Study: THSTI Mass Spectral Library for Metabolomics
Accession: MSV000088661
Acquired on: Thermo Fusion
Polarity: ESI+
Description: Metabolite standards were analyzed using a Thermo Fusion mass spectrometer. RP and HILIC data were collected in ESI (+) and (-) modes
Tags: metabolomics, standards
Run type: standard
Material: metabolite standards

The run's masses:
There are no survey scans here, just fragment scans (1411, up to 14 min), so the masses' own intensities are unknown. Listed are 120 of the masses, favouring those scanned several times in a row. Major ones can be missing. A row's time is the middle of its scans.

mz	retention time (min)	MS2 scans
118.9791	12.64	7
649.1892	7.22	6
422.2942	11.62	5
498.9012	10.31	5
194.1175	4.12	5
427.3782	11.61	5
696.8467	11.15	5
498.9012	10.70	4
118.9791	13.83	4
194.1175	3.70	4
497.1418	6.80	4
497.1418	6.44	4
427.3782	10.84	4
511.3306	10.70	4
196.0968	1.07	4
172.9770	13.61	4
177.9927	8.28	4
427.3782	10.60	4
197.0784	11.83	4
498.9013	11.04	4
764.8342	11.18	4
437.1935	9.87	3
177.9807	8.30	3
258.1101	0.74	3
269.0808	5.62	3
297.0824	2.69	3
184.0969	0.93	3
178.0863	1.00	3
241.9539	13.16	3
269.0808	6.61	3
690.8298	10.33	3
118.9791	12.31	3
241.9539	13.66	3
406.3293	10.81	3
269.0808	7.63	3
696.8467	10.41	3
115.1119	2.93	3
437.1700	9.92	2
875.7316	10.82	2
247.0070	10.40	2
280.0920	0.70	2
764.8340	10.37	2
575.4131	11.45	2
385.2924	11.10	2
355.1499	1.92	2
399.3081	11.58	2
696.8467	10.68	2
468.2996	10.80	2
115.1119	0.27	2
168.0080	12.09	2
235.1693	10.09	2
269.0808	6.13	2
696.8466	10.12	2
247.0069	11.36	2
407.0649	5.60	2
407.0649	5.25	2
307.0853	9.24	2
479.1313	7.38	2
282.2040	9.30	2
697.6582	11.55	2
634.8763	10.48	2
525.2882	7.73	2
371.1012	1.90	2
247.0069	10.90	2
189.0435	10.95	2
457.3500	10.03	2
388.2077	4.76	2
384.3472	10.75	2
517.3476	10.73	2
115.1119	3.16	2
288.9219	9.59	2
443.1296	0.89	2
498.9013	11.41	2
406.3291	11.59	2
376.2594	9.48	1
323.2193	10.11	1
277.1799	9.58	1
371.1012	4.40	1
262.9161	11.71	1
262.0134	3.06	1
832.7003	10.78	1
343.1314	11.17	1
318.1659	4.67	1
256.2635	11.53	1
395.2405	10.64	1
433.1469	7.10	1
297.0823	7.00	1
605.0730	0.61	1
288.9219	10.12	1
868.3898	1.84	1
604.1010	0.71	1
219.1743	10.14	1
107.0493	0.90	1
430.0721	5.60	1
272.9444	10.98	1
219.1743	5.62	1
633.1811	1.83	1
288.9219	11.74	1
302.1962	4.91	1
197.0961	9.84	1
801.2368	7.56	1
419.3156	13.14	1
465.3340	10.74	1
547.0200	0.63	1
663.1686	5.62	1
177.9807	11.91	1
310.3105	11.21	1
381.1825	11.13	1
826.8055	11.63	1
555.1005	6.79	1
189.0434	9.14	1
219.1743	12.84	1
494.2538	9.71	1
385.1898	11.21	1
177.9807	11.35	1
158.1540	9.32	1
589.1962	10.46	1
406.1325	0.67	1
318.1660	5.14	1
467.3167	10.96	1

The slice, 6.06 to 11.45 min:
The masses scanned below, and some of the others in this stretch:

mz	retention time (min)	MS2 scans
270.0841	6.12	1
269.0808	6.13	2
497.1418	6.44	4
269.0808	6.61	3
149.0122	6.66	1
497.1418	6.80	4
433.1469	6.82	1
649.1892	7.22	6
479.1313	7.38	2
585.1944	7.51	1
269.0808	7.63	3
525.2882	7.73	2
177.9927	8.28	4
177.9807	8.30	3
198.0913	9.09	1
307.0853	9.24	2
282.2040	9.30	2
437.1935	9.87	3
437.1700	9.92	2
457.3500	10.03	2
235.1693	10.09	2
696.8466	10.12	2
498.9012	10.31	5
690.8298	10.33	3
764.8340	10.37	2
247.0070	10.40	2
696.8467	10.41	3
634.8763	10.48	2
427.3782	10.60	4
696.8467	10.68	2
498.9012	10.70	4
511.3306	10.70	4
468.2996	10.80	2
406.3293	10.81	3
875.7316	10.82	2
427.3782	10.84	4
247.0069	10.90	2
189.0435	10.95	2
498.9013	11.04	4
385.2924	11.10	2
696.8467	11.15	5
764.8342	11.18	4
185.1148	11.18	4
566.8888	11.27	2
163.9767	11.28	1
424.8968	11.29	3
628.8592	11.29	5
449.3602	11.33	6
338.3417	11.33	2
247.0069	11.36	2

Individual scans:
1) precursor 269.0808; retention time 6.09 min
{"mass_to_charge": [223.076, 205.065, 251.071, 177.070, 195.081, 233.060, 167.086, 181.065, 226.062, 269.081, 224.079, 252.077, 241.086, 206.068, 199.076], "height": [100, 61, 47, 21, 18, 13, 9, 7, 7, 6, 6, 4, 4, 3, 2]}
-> The ion is C16H13O4+. (p = 1.00).
Peak assignments: 167.086 C13H11+ | 177.070 C14H9+ | 181.065 C13H9O+ | 195.081 C14H11O+ | 205.065 C15H9O+ | 223.076 C15H11O2+ | 233.060 C16H9O2+ | 241.086 C15H13O3+ | 251.071 C16H11O3+ | 269.081 C16H13O4+ (precursor)

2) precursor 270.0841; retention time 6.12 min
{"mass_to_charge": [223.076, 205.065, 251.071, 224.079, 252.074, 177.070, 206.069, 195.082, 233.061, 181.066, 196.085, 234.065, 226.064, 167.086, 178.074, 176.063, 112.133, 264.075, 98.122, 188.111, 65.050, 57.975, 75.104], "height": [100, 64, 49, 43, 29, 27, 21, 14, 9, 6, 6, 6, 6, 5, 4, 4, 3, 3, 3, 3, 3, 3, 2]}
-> Ion C16H13O4+, likely [M+H]+ of C16H12O4; structure open. The selected precursor is its M+1 isotope peak. (p = 0.86)

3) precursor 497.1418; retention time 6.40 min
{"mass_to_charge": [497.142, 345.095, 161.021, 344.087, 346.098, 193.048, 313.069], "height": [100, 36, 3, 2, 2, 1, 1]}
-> Ion C24H26NaO10+, likely [M+Na]+ of C24H26O10; structure open. (p = 0.91).
Peak assignments: 161.021 C7H6NaO3+ | 345.095 C16H18NaO7+ | 497.142 C24H26NaO10+ (precursor)

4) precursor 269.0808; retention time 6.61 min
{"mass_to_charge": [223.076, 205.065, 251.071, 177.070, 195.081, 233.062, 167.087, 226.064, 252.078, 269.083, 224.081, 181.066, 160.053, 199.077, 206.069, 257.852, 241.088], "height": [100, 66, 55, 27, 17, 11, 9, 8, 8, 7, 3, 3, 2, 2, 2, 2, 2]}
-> The ion is C16H13O4+. (p = 1.00).
Peak assignments: 177.070 C14H9+ | 195.081 C14H11O+ | 205.065 C15H9O+ | 223.076 C15H11O2+ | 251.071 C16H11O3+ | 269.083 C16H13O4+ (precursor)

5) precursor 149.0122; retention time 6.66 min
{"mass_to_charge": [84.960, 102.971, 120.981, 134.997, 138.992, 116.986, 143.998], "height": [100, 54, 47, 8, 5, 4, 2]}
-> Probably not a sample metabolite as such: calcium adduct ion, CaC3H9O4+. (p = 0.72)

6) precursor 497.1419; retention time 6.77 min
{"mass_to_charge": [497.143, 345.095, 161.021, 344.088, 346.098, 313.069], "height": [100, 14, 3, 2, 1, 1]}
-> Ion C24H26NaO10+, likely [M+Na]+ of C24H26O10; structure open. (p = 0.91).
Peak assignments: 161.021 C7H6NaO3+ | 313.069 C15H14NaO6+ | 344.088 C16H17NaO7+• | 345.095 C16H18NaO7+ | 497.143 C24H26NaO10+ (precursor)

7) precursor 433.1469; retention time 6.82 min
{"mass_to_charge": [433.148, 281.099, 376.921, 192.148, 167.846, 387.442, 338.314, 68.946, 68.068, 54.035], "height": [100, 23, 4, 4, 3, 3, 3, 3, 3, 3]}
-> Ion formula probably C20H26NaO9+. (p = 0.74).
Peak assignments: 281.099 C12H18NaO6+ | 433.148 C20H26NaO9+ (precursor)

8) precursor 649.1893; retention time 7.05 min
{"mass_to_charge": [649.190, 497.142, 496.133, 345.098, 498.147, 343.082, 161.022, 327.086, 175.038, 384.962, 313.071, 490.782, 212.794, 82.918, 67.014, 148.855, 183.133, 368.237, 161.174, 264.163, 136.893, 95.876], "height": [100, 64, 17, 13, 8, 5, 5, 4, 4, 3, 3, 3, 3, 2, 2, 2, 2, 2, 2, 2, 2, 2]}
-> Ion C32H34NaO13+, likely [M+Na]+ of C32H34O13; structure open. (p = 0.80).
Peak assignments: 161.022 C7H6NaO3+ | 175.038 C8H8NaO3+ | 313.071 C17H13O6+ | 327.086 C18H15O6+ | 343.082 C18H15O7+ | 345.098 C18H17O7+ | 496.133 C24H25NaO10+• | 497.142 C24H26NaO10+ | 649.190 C32H34NaO13+ (precursor)

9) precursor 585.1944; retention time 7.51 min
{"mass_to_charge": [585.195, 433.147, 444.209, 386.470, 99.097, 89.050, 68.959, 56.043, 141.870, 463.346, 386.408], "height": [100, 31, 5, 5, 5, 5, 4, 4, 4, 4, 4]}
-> Ion formula probably C28H34NaO12+.

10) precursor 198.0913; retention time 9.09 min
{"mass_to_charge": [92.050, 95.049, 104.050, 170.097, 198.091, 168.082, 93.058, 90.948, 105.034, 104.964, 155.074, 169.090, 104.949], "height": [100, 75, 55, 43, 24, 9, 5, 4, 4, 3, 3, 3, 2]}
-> The ion is C13H12NO+. (p = 1.00).
Peak assignments: 92.050 C6H6N+ | 95.049 C6H7O+ | 104.050 C7H6N+ | 170.097 C12H12N+ | 198.091 C13H12NO+ (precursor)

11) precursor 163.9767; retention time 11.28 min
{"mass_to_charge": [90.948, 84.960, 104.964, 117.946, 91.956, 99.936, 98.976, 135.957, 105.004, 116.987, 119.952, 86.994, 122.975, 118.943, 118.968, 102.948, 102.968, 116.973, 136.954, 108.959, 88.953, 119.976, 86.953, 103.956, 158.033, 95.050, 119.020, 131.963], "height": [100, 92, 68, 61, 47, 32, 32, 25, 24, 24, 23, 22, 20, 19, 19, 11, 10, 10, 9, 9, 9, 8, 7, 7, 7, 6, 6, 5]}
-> Likely inorganic or metal-containing ion. (p = 0.80)

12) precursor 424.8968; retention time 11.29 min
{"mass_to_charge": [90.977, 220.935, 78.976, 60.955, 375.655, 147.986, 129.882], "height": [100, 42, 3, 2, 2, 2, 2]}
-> Likely inorganic or metal-containing ion. (p = 0.65)

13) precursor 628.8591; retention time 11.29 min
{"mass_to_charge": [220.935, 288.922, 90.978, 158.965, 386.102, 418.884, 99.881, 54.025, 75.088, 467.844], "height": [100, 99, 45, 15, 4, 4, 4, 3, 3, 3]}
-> Likely inorganic or metal-containing ion. (p = 0.80)

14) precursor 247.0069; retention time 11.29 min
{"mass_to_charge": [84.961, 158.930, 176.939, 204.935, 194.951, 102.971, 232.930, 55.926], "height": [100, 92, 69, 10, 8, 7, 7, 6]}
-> Likely inorganic or metal-containing ion. (p = 0.80)

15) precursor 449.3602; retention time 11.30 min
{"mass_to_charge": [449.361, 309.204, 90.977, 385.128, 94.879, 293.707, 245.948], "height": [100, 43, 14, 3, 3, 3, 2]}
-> Ion C26H50NaO4+, likely [M+Na]+ of C26H50O4; structure open. (p = 0.92). Class: Fatty Acyls. A better scan would help confirm this.
Ranked candidates for C26H50O4 [M+Na]+: bis(8-methylnonyl) hexanedioate, CC(C)CCCCCCCOC(=O)CCCCC(=O)OCCCCCCCC(C)C (0.22) | bis(2-propylheptyl) hexanedioate, CCCCCC(CCC)COC(=O)CCCCC(=O)OCC(CCC)CCCCC (0.12) | bis(2-ethyloctyl) hexanedioate, CCCCCCC(CC)COC(=O)CCCCC(=O)OCC(CC)CCCCCC (0.04) | bis(5-methyl-2-propan-2-ylhexyl) hexanedioate, CC(C)CCC(COC(=O)CCCCC(=O)OCC(CCC(C)C)C(C)C)C(C)C (0.04) | none of these (0.58)
Peak assignments: 309.204 C16H30NaO4+ | 449.361 C26H50NaO4+ (precursor)

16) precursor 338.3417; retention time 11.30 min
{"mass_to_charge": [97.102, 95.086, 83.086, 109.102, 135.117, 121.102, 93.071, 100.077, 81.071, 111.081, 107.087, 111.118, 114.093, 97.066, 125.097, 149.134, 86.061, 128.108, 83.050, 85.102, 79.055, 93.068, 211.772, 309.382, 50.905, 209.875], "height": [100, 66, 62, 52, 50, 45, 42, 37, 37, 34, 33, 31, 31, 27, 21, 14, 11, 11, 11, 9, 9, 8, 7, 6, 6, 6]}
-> Ion C22H44NO+, likely [M+H]+ of C22H43NO; structure open. (p = 0.93). Class: Fatty Acyls.
Peak assignments: 79.055 C6H7+ | 81.071 C6H9+ | 83.050 C5H7O+ | 83.086 C6H11+ | 85.102 C6H13+ | 86.061 C4H8NO+ | 93.071 C7H9+ | 95.086 C7H11+ | 97.066 C6H9O+ | 97.102 C7H13+ | 100.077 C5H10NO+ | 107.087 C8H11+ | 109.102 C8H13+ | 111.081 C7H11O+ | 111.118 C8H15+ | 121.102 C9H13+ | 125.097 C8H13O+ | 128.108 C7H14NO+ | 135.117 C10H15+ | 149.134 C11H17+

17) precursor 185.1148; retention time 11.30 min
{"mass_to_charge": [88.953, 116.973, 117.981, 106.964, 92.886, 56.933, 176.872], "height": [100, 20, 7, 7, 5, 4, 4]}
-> Likely inorganic or metal-containing ion. (p = 0.80)

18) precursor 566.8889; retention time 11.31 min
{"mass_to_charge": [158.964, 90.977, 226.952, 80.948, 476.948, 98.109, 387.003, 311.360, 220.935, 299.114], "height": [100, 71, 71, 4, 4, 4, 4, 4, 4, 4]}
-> Likely salt cluster ion. (p = 0.80)

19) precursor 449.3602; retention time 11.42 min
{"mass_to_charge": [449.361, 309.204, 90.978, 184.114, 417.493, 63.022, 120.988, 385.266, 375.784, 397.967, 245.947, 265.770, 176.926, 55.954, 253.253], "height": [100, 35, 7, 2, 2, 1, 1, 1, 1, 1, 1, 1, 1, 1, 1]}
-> Ion C26H50NaO4+, likely [M+Na]+ of C26H50O4; structure open. (p = 0.94). Class: Fatty Acyls.
Ranked candidates for C26H50O4 [M+Na]+: bis(8-methylnonyl) hexanedioate, CC(C)CCCCCCCOC(=O)CCCCC(=O)OCCCCCCCC(C)C (0.10) | didecyl hexanedioate, CCCCCCCCCCOC(=O)CCCCC(=O)OCCCCCCCCCC (0.04) | bis(2-propylheptyl) hexanedioate, CCCCCC(CCC)COC(=O)CCCCC(=O)OCC(CCC)CCCCC (0.03) | none of these (0.83)
Peak assignments: 309.204 C16H30NaO4+ | 449.361 C26H50NaO4+ (precursor)

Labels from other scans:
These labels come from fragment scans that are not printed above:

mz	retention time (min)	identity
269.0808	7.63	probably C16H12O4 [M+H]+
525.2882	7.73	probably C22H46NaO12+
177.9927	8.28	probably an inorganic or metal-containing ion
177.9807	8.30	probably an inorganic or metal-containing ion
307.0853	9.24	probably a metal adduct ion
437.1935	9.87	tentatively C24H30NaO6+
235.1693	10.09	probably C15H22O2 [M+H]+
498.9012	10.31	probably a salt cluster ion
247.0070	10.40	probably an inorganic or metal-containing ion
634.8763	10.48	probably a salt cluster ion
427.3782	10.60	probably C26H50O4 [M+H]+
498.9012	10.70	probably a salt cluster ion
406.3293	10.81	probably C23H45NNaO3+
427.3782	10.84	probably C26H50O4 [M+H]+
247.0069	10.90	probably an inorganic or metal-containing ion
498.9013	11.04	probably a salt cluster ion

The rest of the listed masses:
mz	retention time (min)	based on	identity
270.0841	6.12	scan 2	perhaps an isotope peak of C16H13O4+
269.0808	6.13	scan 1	C16H13O4+
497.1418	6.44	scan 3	probably C24H26O10 [M+Na]+
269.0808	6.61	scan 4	C16H13O4+
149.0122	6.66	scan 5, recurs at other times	probably a calcium adduct ion (perhaps background, or a peak's tail)
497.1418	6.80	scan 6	probably C24H26O10 [M+Na]+
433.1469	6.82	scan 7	tentatively C20H26NaO9+
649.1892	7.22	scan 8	probably C32H34O13 [M+Na]+
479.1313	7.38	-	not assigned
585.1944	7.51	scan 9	tentatively C28H34NaO12+
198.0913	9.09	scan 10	C13H12NO+
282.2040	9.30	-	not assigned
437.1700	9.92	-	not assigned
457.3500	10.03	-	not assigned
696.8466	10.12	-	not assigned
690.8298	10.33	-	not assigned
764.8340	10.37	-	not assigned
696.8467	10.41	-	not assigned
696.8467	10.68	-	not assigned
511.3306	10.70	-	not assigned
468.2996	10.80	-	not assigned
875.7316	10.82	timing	probably [2M+Na]+ of the molecule that gives 427.3782 (C26H50O4)
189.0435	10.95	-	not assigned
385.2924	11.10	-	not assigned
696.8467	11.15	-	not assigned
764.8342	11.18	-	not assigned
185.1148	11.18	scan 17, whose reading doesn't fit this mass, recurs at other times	not assigned (perhaps background, or a peak's tail)
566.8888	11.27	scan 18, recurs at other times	probably a salt cluster ion (perhaps background, or a peak's tail)
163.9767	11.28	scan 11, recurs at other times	probably an inorganic or metal-containing ion (perhaps background, or a peak's tail)
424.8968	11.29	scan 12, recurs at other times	probably an inorganic or metal-containing ion (perhaps background, or a peak's tail)
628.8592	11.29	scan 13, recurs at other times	probably an inorganic or metal-containing ion (perhaps background, or a peak's tail)
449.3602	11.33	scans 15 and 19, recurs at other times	probably C26H50O4 [M+Na]+ (perhaps background, or a peak's tail)
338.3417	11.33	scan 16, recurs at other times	probably C22H43NO [M+H]+ (perhaps background, or a peak's tail)
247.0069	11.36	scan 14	probably an inorganic or metal-containing ion

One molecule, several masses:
- At 10.84 min, 2 masses probably come from one molecule, C26H50O4: 427.3782 [M+H]+ and 875.7316 [2M+Na]+.